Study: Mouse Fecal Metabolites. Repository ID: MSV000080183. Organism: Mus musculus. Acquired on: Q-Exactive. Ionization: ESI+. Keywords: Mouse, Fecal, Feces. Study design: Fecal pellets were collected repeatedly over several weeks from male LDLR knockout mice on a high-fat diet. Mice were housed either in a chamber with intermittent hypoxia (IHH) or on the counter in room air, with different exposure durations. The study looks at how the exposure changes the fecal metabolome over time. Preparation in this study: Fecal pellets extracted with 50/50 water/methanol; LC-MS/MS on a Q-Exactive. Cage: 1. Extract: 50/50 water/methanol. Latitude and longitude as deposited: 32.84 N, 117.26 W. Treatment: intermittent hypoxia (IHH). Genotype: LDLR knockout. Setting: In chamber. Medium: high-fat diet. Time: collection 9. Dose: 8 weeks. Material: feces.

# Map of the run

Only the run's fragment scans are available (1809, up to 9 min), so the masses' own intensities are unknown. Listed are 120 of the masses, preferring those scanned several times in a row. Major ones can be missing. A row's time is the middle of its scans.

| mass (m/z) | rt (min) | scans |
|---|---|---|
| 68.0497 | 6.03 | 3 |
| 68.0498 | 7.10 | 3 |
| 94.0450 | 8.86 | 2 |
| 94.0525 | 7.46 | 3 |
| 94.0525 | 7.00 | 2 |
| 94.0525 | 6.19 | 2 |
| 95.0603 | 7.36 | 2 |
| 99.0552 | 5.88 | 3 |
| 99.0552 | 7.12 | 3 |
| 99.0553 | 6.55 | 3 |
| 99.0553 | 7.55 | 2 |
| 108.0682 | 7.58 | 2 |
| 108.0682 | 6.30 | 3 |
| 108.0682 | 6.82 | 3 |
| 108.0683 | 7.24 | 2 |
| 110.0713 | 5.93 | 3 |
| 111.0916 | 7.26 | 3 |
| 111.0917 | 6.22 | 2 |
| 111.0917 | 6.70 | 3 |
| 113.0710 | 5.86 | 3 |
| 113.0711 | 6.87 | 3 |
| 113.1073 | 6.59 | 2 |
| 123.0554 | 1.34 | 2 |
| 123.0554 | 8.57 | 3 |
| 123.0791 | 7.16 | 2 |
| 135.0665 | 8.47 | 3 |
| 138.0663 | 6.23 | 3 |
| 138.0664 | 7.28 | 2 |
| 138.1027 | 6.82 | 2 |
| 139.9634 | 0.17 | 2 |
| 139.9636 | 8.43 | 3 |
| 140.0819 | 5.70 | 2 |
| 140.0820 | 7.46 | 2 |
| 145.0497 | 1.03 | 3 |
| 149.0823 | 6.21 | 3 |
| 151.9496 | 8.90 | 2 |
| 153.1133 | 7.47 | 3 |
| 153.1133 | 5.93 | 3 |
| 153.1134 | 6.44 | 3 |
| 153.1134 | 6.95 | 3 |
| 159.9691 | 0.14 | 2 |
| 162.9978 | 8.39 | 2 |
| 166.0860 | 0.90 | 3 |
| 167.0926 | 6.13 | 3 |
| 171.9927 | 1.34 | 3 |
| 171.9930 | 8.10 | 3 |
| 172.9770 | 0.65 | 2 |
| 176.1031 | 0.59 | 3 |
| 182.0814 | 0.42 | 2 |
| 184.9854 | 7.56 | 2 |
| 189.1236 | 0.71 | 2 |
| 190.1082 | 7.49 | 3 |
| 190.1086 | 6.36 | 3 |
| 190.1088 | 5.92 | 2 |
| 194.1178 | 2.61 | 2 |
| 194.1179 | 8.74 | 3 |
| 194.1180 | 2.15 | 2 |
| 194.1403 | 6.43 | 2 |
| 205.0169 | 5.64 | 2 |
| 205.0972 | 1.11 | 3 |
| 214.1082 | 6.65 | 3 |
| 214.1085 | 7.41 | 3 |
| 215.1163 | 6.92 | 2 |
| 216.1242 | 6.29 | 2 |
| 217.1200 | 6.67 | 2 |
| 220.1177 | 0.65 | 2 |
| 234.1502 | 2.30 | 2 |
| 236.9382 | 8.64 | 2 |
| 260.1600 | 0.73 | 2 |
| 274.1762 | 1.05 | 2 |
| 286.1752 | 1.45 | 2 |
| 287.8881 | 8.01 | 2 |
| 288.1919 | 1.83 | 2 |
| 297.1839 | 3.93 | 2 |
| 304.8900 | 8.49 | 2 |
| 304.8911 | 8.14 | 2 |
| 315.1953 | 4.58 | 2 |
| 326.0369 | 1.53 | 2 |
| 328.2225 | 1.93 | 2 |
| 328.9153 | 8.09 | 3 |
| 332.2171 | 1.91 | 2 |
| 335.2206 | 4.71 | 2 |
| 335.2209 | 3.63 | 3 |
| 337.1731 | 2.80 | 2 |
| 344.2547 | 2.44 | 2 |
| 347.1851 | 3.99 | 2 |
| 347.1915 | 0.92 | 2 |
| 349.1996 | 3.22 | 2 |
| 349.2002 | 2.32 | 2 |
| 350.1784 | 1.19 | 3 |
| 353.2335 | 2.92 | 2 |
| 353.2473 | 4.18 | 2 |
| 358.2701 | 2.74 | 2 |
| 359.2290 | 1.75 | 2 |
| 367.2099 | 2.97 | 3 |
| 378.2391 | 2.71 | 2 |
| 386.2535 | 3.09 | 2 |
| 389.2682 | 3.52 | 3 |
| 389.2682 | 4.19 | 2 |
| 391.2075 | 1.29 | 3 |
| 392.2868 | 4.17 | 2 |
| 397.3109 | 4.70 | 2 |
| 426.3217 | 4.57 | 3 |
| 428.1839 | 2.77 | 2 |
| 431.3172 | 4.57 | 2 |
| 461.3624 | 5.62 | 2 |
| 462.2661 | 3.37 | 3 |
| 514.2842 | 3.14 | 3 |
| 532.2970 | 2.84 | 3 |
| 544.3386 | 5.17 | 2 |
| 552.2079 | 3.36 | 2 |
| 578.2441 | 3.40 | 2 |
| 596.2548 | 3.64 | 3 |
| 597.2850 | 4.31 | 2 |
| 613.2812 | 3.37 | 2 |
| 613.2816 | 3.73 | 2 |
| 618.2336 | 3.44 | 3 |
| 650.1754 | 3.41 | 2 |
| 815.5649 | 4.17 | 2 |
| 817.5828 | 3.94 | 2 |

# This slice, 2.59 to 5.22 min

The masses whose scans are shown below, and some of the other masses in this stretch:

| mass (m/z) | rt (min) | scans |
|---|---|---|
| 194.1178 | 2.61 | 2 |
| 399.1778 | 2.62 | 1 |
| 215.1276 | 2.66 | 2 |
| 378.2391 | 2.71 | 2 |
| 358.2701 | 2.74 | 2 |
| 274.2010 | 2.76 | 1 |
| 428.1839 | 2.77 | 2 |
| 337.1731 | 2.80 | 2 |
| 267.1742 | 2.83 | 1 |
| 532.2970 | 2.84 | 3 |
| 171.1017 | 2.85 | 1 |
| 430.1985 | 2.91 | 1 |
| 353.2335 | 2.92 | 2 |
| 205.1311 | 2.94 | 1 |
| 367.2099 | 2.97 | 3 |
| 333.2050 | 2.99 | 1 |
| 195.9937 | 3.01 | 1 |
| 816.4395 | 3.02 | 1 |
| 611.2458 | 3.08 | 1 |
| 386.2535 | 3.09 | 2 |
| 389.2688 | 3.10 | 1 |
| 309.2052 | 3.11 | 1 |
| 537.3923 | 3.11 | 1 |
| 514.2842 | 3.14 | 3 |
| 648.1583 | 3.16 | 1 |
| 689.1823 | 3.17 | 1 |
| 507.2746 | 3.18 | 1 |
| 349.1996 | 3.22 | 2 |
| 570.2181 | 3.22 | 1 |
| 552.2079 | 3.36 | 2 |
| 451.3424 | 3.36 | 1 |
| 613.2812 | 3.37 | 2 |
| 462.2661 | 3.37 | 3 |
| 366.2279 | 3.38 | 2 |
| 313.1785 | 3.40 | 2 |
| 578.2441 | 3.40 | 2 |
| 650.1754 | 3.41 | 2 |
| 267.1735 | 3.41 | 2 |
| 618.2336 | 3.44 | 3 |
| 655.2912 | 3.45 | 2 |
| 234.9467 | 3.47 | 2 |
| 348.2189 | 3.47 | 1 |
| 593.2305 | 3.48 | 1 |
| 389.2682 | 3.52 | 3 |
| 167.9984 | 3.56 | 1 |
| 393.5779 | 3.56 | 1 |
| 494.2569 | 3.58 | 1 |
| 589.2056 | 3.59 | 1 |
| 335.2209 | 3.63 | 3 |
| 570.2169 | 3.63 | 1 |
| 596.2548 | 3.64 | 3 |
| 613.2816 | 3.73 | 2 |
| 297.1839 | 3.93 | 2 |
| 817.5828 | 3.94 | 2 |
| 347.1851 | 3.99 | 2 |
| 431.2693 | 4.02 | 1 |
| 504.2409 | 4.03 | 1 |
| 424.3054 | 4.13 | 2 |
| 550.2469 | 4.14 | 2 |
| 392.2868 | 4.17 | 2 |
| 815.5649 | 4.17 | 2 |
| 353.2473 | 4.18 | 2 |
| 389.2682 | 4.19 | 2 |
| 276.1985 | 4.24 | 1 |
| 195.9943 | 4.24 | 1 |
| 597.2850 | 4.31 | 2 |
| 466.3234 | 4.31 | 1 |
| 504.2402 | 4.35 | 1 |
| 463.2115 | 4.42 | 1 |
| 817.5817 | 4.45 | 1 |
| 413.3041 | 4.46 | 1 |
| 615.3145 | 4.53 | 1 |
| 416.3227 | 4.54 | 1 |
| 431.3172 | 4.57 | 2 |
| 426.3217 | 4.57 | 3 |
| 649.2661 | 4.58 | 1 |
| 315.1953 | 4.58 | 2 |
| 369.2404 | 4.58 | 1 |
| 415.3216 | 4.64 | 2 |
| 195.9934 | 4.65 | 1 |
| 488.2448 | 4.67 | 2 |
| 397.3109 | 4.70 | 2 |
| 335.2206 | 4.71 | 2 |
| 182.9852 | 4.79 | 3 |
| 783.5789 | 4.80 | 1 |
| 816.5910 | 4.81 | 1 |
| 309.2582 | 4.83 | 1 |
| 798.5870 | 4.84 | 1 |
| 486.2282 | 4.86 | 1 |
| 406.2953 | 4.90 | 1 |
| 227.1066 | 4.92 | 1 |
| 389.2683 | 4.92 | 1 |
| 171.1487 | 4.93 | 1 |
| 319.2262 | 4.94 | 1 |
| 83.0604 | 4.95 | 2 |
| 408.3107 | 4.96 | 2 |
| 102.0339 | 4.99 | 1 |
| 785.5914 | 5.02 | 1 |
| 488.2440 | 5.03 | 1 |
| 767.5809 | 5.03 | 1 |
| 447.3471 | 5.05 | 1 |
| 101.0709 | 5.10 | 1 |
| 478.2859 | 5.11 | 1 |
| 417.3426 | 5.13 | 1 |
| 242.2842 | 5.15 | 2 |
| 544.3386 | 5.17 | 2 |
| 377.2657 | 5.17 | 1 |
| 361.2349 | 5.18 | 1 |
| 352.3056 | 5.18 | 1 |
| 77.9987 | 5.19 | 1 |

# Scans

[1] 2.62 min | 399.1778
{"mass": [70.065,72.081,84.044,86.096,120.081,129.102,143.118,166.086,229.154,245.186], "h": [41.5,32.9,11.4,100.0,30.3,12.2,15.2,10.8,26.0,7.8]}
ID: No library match. No formula scored well. By mass alone: 120.081 C8H10N+, 86.096 C5H12N+, 84.044 C4H6NO+, 72.081 C4H10N+, 70.065 C4H8N+. Commonly read as 120.081 (phenylalanine immonium), 86.096 (leucine or isoleucine immonium), 70.065 (proline immonium), though other structures fit.

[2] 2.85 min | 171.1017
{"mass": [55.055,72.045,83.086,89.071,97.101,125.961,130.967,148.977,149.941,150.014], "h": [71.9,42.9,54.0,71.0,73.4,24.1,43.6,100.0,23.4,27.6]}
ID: Composition C9H15O3+; not identified further. Another ion of the same compound would help confirm this.

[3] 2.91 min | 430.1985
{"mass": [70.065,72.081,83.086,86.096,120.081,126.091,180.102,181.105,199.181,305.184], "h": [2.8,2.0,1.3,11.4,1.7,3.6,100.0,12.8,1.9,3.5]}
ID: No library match. Ranked ion formulas (unconfirmed): C22H28N3O6+, score 0.12. By mass alone: 86.096 C5H12N+.

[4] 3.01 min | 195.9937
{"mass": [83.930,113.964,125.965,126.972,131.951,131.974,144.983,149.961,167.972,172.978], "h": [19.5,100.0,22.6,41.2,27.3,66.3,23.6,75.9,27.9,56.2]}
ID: Reads as inorganic or metal-containing ion. Confidence 0.80.

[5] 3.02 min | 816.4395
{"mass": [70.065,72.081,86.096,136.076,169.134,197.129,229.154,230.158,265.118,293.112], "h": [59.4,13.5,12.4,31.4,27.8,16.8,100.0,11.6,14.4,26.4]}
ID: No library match. No formula scored well. By mass alone: 86.096 C5H12N+, 72.081 C4H10N+, 70.065 C4H8N+. Commonly read as 70.065 (proline immonium), though other structures fit.

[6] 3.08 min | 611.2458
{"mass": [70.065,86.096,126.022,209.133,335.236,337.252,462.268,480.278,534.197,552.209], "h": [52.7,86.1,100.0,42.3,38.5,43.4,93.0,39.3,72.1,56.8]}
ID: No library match. No formula scored well. By mass alone: 86.096 C5H12N+, 70.065 C4H8N+. Commonly read as 86.096 (leucine or isoleucine immonium), 70.065 (proline immonium), though other structures fit.

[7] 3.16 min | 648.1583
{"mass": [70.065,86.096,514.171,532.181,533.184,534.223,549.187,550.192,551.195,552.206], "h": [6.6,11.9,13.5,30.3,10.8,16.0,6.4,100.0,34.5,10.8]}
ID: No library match. No formula scored well. By mass alone: 86.096 C5H12N+, 70.065 C4H8N+.

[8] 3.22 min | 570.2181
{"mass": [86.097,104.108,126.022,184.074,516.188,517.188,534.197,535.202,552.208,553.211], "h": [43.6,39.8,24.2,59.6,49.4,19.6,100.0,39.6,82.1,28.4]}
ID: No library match. Ranked ion formulas (unconfirmed): C19H41NO16P+, score 0.15. Losses from the precursor: H2O to 552.208, 2 H2O to 534.197, 3 H2O to 516.188. By mass alone: 104.108 C5H14NO+, 86.097 C5H12N+. Commonly read as 104.108 (choline), though other structures fit.

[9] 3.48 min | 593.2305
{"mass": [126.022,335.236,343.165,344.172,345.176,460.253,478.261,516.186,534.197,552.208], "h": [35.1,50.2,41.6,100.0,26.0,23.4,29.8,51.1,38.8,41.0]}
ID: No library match. No formula scored well.

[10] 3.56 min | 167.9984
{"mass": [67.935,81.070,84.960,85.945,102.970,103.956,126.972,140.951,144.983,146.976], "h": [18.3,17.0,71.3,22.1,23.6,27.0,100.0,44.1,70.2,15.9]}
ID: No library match. No formula scored well.

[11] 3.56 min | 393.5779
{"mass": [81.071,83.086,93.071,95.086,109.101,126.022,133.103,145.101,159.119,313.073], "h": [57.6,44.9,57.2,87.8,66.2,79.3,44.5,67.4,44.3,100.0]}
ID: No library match. No formula scored well. By mass alone: 145.101 C11H13+, 109.101 C8H13+, 95.086 C7H11+, 93.071 C7H9+, 83.086 C6H11+, 81.071 C6H9+.

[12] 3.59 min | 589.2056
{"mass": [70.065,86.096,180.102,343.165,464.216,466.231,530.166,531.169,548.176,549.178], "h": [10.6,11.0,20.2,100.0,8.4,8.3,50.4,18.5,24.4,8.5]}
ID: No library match. No formula scored well. By mass alone: 86.096 C5H12N+, 70.065 C4H8N+.

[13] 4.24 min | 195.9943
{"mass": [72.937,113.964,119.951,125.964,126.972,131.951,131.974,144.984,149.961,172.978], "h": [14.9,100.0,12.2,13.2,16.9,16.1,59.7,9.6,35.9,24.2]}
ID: Reads as inorganic or metal-containing ion. Confidence 0.80.

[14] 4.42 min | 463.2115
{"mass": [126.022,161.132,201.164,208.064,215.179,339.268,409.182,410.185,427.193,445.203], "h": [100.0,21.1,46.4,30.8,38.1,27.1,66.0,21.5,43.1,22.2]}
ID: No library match. No formula scored well. Losses from the precursor: H2O to 445.203, 2 H2O to 427.193, 3 H2O to 409.182. By mass alone: 161.132 C12H17+.

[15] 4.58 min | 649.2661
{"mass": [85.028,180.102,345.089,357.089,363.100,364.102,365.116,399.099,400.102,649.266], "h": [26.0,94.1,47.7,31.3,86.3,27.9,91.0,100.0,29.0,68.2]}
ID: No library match. No formula scored well. By mass alone: 85.028 C4H5O2+.

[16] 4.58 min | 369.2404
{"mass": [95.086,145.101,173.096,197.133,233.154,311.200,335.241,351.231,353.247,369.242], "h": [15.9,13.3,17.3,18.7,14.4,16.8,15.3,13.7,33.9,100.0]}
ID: Composition C24H33O3+; not identified further. Confidence 0.99.
Candidates, with the chance of each: 12alpha-hydroxy-3-oxochola-4,6-dien-24-oate, CC(CCC(=O)O)C1CCC2C3C=CC4=CC(=O)CCC4(C)C3CC(O)C12C as [M+H-H2O]+ 23%; CC1C2C3C=CC4=CC(=O)CCC4(C)C3CCC2(C)C2(CCC(=O)O2)C1C as [M+H]+ 4%; CC(C=CC(=O)O)C1CCC2C3C=CC4=CC(=O)CCC4(C)C3CCC12C as [M+H]+ 4%; CC(CCC(=O)O)C1CCC2C3C(=O)C=C4C=C(O)CCC4(C)C3CCC12C as [M+H-H2O]+ 3%; not listed 66%
Assigned peaks: 95.086: C7H11+; 145.101: C11H13+; 173.096: C12H13O+; 197.133: C15H17+; 233.154: C15H21O2+; 311.200: C21H27O2+ (C3H6O lost); 351.231: C24H31O2+ (H2O lost); 369.242: C24H33O3+ precursor

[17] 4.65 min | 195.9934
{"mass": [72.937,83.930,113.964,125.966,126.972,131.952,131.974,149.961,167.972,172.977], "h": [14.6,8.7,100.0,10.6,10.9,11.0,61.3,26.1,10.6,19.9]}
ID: Reads as inorganic or metal-containing ion. Confidence 0.80.

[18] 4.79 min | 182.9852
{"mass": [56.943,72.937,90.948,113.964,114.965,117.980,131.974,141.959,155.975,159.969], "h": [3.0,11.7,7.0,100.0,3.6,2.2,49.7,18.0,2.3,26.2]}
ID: Reads as inorganic or metal-containing ion. Confidence 0.80.

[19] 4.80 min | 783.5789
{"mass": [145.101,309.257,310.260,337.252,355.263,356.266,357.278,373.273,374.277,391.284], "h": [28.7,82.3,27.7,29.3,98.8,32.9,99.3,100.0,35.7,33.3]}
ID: Ion formula probably C48H79O8+. Confidence 0.59.
Candidates for C48H78O8 [M+H]+, with the chance of each: CC(CCC(=O)OC1CCC2(C)C(C1)CC(O)C1C2CC(O)C2(C)C(C(C)CCC(=O)O)CCC12)C1CCC2C3CCC4CC(O)CCC4(C)C3CC(O)C12C 29%; CC(CCC(=O)O)C1CCC2C3C(O)CC4CC(OC(=O)CCC(C)C5CCC6C7C(O)CC8CC(O)CCC8(C)C7CC(O)C56C)CCC4(C)C3CCC12C 14%; CC(CCC(=O)OC1CCC2(C)C(C1)CC(O)C1C2CC(O)C2(C)C(C(C)CCC(=O)O)CCC12)C1CCC2C3C(O)CC4CC(O)CCC4(C)C3CCC12C 4%; not listed 53%
Assigned peaks: 145.101: C11H13+; 309.257: C23H33+; 337.252: C24H33O+; 355.263: C24H35O2+; 357.278: C24H37O2+; 373.273: C24H37O3+; 391.284: C24H39O4+

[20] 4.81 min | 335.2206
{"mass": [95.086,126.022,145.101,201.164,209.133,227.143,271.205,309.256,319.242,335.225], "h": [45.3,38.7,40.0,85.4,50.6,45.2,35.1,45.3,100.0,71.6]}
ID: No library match. No formula scored well. Losses from the precursor: CH2O2 + H2O to 271.205. By mass alone: 145.101 C11H13+, 95.086 C7H11+.

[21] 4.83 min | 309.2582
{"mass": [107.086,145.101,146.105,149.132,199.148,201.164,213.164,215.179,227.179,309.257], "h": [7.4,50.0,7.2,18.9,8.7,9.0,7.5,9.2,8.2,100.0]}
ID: Ion formula probably C23H33+. Confidence 0.58.
Assigned peaks: 107.086: C8H11+; 145.101: C11H13+; 149.132: C11H17+; 199.148: C15H19+; 201.164: C15H21+; 213.164: C16H21+ (C7H12 lost); 215.179: C16H23+ (C7H10 lost); 227.179: C17H23+ (C6H10 lost); 309.257: C23H33+ precursor

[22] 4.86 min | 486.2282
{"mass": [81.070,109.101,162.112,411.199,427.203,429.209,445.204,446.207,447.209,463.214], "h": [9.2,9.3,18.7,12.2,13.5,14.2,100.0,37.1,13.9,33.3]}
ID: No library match. No formula scored well. Losses from the precursor: C2H5NO2 to 411.199. By mass alone: 109.101 C8H13+, 81.070 C6H9+.

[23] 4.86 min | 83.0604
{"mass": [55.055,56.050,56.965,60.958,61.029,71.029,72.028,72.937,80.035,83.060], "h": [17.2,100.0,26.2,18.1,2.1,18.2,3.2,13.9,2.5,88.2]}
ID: [M+H]+ of C4H6N2; best candidate, uncertain: Fomepizole, Cc1cn[nH]c1. Confidence 0.67. Class: Azoles.
Candidates for C4H6N2 [M+H]+, with the chance of each: Fomepizole, Cc1cn[nH]c1 67%; 4-methylimidazole, Cc1cnc[nH]1 7%; not listed 26%
Assigned peaks: 56.050: C3H6N+ (HCN lost); 83.060: C4H7N2+ precursor

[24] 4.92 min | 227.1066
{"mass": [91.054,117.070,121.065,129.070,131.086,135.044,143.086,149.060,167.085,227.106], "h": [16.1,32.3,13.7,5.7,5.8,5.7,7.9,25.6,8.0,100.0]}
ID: [M+H]+ of C15H14O2; best candidate, uncertain: Pinosylvin methyl ether, COc1cc(O)cc(C=Cc2ccccc2)c1. Confidence 0.65. Class: Stilbenes.
Candidates for C15H14O2 [M+H]+, with the chance of each: Pinosylvin methyl ether, COc1cc(O)cc(C=Cc2ccccc2)c1 65%; C=C1C(OC)=CC(=O)C1C=Cc1ccccc1 4%; 5-methoxy-2-[(E)-2-phenylethenyl]phenol, COc1ccc(C=Cc2ccccc2)c(O)c1 3%; not listed 28%
Assigned peaks: 91.054: C7H7+; 117.070: C9H9+; 121.065: C8H9O+; 129.070: C10H9+ (C5H6O2 lost); 131.086: C10H11+ (C5H4O2 lost); 135.044: C8H7O2+ (C7H8 lost); 143.086: C11H11+ (C4H4O2 lost); 149.060: C9H9O2+ (C6H6 lost); 167.085: C13H11+ (C2H4O2 lost); 227.106: C15H15O2+ precursor

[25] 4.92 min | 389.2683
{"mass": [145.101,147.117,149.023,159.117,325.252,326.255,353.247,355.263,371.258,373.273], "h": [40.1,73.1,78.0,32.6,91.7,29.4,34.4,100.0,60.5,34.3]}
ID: Composition C24H37O4+; not identified further. Confidence 1.00.
Assigned peaks: 145.101: C11H13+; 147.117: C11H15+; 149.023: C8H5O3+; 159.117: C12H15+; 325.252: C23H33O+ (CH2O2 + H2O lost); 353.247: C24H33O2+ (2 H2O lost); 371.258: C24H35O3+ (H2O lost)

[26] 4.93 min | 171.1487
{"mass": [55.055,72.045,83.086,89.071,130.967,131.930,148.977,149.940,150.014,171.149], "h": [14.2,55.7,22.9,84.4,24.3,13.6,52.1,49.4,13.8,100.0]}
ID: [M+H]+ of C9H18N2O; best candidate, uncertain: 3-Cyclohexyl-1,1-dimethylurea, CN(C)C(=O)NC1CCCCC1. Confidence 0.59.
Candidates for C9H18N2O [M+H]+, with the chance of each: 3-Cyclohexyl-1,1-dimethylurea, CN(C)C(=O)NC1CCCCC1 59%; not listed 41%
Assigned peaks: 55.055: C4H7+; 72.045: C3H6NO+ (C6H13N lost); 83.086: C6H11+ (C3H8N2O lost); 89.071: C3H9N2O+ (C6H10 lost); 171.149: C9H19N2O+ precursor

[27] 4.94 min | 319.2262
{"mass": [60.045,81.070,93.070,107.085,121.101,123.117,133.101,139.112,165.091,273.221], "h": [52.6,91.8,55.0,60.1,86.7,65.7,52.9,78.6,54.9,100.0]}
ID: C20H31O3+; most likely C20H30O3 as [M+H]+. No structure assigned. Confidence 0.72.
Candidates, with the chance of each: Steviol, C=C1CC23CCC4C(C)(C(=O)O)CCCC4(C)C2CCC1(O)C3 as [M+H]+ 10%; Isosteviol, CC12CCC3C(CCC4C(C)(C(=O)O)CCCC34C)(CC1=O)C2 as [M+H]+ 8%; C=C1CCC2C(C)(C(=O)O)CCCC2(C)C1CCC(=CCO)CO as [M+H-H2O]+ 6%; C=C1CCC2C(C)(C(=O)O)CCCC2(C)C1CCC1=CCOC1 as [M+H]+ 3%; not listed 73%
Assigned peaks: 81.070: C6H9+; 93.070: C7H9+; 107.085: C8H11+; 121.101: C9H13+; 123.117: C9H15+; 133.101: C10H13+; 139.112: C9H15O+; 165.091: C10H13O2+; 273.221: C19H29O+ (CH2O2 lost)

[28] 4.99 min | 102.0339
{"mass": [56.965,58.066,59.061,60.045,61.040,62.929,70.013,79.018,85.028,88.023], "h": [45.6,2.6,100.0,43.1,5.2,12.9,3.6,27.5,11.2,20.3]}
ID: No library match. No formula scored well.

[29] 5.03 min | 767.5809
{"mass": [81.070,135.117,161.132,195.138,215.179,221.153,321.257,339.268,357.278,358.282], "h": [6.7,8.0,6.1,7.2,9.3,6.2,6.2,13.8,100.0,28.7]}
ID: [M+H]+ of C48H78O7; a weak lead is CC(CCC(=O)OC1CCC2(C)C(CCC3C2CC(O)C2(C)C(C(C)CCC(=O)O)CCC32)C1)C1CCC2C3CCC4CC(O)CCC4(C)C3CC(O)C12C or something close to it. Confidence 0.51. Class: Steroids and steroid derivatives.
Assigned peaks: 81.070: C6H9+; 135.117: C10H15+; 161.132: C12H17+; 195.138: C12H19O2+; 215.179: C16H23+; 221.153: C14H21O2+; 321.257: C24H33+; 339.268: C24H35O+; 357.278: C24H37O2+

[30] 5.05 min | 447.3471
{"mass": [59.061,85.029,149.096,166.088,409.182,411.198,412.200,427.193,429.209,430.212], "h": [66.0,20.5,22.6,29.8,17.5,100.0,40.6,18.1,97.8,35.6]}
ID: Composition C28H47O4+; not identified further. This scan alone may not settle the call. Some main peaks are unassigned, so the spectrum may be mixed.

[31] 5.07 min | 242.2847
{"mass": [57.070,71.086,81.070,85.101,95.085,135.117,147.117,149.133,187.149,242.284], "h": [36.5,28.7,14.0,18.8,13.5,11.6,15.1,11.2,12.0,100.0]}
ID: Ion formula probably C16H36N+.

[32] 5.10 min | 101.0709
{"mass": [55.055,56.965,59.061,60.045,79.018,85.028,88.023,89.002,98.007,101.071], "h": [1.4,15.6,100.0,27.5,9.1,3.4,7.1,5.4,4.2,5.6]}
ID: C4H9N2O+; most likely C4H8N2O as [M+H]+. No structure assigned. Confidence 0.79.
Candidates for C4H8N2O [M+H]+, with the chance of each: N-(1-aminoethenyl)acetamide, C=C(N)NC(C)=O 19%; N-(methyliminomethyl)acetamide, CN=CNC(C)=O 7%; not listed 74%
Assigned peaks: 59.061: C2H7N2+ (C2H2O lost); 60.045: C2H6NO+ (C2H3N lost); 101.071: C4H9N2O+ precursor

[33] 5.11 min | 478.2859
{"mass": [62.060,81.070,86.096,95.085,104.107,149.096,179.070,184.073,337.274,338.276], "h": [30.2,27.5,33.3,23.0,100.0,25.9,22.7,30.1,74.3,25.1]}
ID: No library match. No formula scored well. By mass alone: 104.107 C5H14NO+, 95.085 C7H11+, 86.096 C5H12N+, 81.070 C6H9+, 62.060 C2H8NO+. Commonly read as 104.107 (choline), though other structures fit.

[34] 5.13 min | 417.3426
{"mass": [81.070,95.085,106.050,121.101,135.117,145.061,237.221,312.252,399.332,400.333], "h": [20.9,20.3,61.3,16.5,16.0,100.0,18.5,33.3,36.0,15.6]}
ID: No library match. Ranked ion formulas (unconfirmed): C21H45N4O4+, score 0.11. Losses from the precursor: H2O to 399.332. By mass alone: 135.117 C10H15+, 121.101 C9H13+, 106.050 C3H8NO3+, 95.085 C7H11+, 81.070 C6H9+.

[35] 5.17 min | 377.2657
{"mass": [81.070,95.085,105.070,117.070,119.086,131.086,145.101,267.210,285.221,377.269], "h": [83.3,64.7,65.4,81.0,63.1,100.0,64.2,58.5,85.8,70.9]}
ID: Probably MG 20:5, C23H36O4, as [M+H]+. Confidence 0.77.
Assigned peaks: 81.070: C6H9+; 95.085: C7H11+; 105.070: C8H9+; 117.070: C9H9+; 119.086: C9H11+; 131.086: C10H11+; 145.101: C11H13+; 267.210: C20H27+; 285.221: C20H29O+ (C3H8O3 lost); 377.269: C23H37O4+ precursor

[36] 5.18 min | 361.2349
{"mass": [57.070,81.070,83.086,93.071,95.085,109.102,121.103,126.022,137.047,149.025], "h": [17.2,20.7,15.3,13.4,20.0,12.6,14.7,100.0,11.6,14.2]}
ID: Ion formula probably C20H34NaO4+. This scan alone may not settle the call.

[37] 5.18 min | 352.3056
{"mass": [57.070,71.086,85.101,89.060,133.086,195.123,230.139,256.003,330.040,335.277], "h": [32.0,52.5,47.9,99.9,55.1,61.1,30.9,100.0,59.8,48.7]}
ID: Ion formula probably C18H42NO5+. Confidence 0.62.
Assigned peaks: 57.070: C4H9+; 71.086: C5H11+; 85.101: C6H13+; 195.123: C8H19O5+; 335.277: C18H39O5+ (NH3 lost)

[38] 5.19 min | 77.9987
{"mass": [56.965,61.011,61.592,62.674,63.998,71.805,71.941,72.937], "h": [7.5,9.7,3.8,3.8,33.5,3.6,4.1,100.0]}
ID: Reads as inorganic or metal-containing ion. This scan alone may not settle the call. Confidence 0.77.

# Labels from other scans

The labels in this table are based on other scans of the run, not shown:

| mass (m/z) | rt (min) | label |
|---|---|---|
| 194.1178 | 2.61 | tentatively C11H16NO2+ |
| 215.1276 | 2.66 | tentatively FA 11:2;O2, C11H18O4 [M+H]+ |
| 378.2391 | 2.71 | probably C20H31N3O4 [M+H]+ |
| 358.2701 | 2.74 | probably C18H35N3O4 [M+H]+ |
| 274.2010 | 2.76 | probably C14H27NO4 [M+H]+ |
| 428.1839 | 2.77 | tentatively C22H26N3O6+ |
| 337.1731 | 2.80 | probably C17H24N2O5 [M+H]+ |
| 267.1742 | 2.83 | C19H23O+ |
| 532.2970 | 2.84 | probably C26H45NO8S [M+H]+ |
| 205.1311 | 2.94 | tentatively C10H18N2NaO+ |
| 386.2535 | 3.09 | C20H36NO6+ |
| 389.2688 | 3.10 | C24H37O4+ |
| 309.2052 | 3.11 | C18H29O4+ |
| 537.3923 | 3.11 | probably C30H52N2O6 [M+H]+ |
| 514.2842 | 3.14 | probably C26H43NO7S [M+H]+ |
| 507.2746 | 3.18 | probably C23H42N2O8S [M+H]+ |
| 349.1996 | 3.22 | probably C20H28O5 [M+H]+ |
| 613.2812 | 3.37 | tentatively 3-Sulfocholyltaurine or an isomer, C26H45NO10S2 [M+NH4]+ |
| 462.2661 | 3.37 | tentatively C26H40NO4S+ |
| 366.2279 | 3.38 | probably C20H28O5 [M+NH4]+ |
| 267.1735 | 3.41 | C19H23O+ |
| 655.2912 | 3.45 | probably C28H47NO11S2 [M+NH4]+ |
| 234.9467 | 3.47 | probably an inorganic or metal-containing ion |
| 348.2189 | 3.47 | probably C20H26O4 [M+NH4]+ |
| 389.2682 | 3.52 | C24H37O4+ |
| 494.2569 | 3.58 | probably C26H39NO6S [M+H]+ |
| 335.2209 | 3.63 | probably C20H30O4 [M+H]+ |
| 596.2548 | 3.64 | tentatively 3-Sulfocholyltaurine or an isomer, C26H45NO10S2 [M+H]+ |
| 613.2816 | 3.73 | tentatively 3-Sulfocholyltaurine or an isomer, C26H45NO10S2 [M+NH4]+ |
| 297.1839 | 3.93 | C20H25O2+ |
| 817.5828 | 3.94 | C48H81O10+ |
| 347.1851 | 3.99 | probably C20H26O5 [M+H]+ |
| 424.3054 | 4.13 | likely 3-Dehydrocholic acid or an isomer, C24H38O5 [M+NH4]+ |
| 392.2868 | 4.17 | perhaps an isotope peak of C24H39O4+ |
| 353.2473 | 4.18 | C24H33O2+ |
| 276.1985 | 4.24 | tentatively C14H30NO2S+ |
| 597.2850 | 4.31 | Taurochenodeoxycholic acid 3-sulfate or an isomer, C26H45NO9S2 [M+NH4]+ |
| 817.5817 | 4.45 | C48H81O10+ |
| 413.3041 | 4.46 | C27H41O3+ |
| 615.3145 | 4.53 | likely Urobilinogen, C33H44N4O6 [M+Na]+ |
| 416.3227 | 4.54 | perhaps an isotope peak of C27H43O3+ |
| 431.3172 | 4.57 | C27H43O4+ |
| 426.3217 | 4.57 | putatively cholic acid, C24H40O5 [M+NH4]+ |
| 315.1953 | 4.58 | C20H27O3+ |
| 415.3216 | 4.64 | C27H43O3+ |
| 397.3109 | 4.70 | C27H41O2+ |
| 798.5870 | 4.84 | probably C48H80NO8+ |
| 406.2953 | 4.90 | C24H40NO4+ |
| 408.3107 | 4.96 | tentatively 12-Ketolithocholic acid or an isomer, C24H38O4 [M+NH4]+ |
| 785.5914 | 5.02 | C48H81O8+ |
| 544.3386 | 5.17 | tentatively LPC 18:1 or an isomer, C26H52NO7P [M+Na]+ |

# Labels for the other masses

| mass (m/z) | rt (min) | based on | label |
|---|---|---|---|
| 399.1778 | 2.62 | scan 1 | unknown |
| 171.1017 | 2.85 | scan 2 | probably C9H15O3+ |
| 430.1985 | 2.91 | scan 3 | unknown |
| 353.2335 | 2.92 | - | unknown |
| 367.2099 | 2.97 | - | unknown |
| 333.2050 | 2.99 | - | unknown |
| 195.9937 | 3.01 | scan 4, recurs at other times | probably an inorganic or metal-containing ion (perhaps background, or a peak's tail) |
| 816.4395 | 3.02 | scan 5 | unknown |
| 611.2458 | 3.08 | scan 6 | unknown |
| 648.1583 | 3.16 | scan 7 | unknown |
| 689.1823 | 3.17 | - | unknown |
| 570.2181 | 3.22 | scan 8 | unknown |
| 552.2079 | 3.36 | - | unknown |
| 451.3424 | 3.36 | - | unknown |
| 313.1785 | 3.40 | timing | probably [M+H-2H2O]+ of the molecule that gives 366.2279 (C20H28O5) |
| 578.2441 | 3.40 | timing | probably [M+H-H2O]+ of the molecule that gives 613.2812 (tentatively 3-Sulfocholyltaurine or an isomer) |
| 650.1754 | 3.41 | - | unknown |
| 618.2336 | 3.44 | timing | probably [M+Na]+ of the molecule that gives 613.2812 (tentatively 3-Sulfocholyltaurine or an isomer) |
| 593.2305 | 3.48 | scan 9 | unknown |
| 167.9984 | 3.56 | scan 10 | unknown |
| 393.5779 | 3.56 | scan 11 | unknown |
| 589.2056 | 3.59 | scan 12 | unknown |
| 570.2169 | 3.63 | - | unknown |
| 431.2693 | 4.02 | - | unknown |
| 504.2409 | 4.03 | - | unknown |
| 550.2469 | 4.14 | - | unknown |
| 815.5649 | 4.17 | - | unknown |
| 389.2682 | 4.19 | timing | probably [M+H-H2O]+ of the molecule that gives 424.3054 (likely 3-Dehydrocholic acid or an isomer) |
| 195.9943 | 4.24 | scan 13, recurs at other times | probably an inorganic or metal-containing ion (perhaps background, or a peak's tail) |
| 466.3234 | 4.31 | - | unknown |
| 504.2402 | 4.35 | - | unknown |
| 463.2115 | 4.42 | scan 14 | unknown |
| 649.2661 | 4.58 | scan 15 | unknown |
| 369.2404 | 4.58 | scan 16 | C24H33O3+ |
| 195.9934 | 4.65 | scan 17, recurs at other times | probably an inorganic or metal-containing ion (perhaps background, or a peak's tail) |
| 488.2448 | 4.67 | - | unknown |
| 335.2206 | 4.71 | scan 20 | unknown |
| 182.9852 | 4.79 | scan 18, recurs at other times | probably an inorganic or metal-containing ion (perhaps background, or a peak's tail) |
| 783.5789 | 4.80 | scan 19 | tentatively C48H79O8+ |
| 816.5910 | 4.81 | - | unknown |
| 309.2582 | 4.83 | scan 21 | tentatively C23H33+ |
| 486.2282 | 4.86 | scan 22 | unknown |
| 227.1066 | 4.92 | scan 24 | tentatively Pinosylvin methyl ether, C15H14O2 [M+H]+ |
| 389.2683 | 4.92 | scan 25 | C24H37O4+ |
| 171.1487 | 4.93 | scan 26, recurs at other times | tentatively 3-Cyclohexyl-1,1-dimethylurea, C9H18N2O [M+H]+ (perhaps background, or a peak's tail) |
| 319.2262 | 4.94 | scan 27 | probably C20H30O3 [M+H]+ |
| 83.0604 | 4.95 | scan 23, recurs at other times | tentatively Fomepizole, C4H6N2 [M+H]+ (perhaps background, or a peak's tail) |
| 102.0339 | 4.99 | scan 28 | unknown |
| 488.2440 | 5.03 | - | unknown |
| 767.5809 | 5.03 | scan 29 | tentatively CC(CCC(=O)OC1CCC2(C)C(CCC3C2CC(O)C2(C)C(C(C)CCC(=O)O)CCC32)C1)C1CCC2C3CCC4CC(O)CCC4(C)C3CC(O)C12C or an isomer, C48H78O7 [M+H]+ |
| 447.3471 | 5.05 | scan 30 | probably C28H47O4+ (the spectrum may be mixed) |
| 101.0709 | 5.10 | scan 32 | probably C4H8N2O [M+H]+ |
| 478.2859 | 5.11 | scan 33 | unknown |
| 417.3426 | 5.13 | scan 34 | unknown |
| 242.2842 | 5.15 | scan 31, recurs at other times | tentatively C16H36N+ (perhaps background, or a peak's tail) |
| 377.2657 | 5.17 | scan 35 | likely MG 20:5, C23H36O4 [M+H]+ |
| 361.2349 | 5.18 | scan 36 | tentatively C20H34NaO4+ |
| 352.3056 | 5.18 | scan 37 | tentatively C18H42NO5+ |
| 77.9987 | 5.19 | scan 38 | probably an inorganic or metal-containing ion |

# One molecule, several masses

- At 3.37 min, 3 masses probably come from one molecule, tentatively 3-Sulfocholyltaurine or an isomer (C26H45NO10S2): 613.2812 [M+NH4]+, 618.2336 [M+Na]+ and 578.2441 [M+H-H2O]+.
- At 3.38 min, 2 masses probably come from one molecule, C20H28O5: 366.2279 [M+NH4]+ and 313.1785 [M+H-2H2O]+.
- At 4.13 min, 2 masses probably come from one molecule, likely 3-Dehydrocholic acid or an isomer (C24H38O5): 424.3054 [M+NH4]+ and 389.2682 [M+H-H2O]+.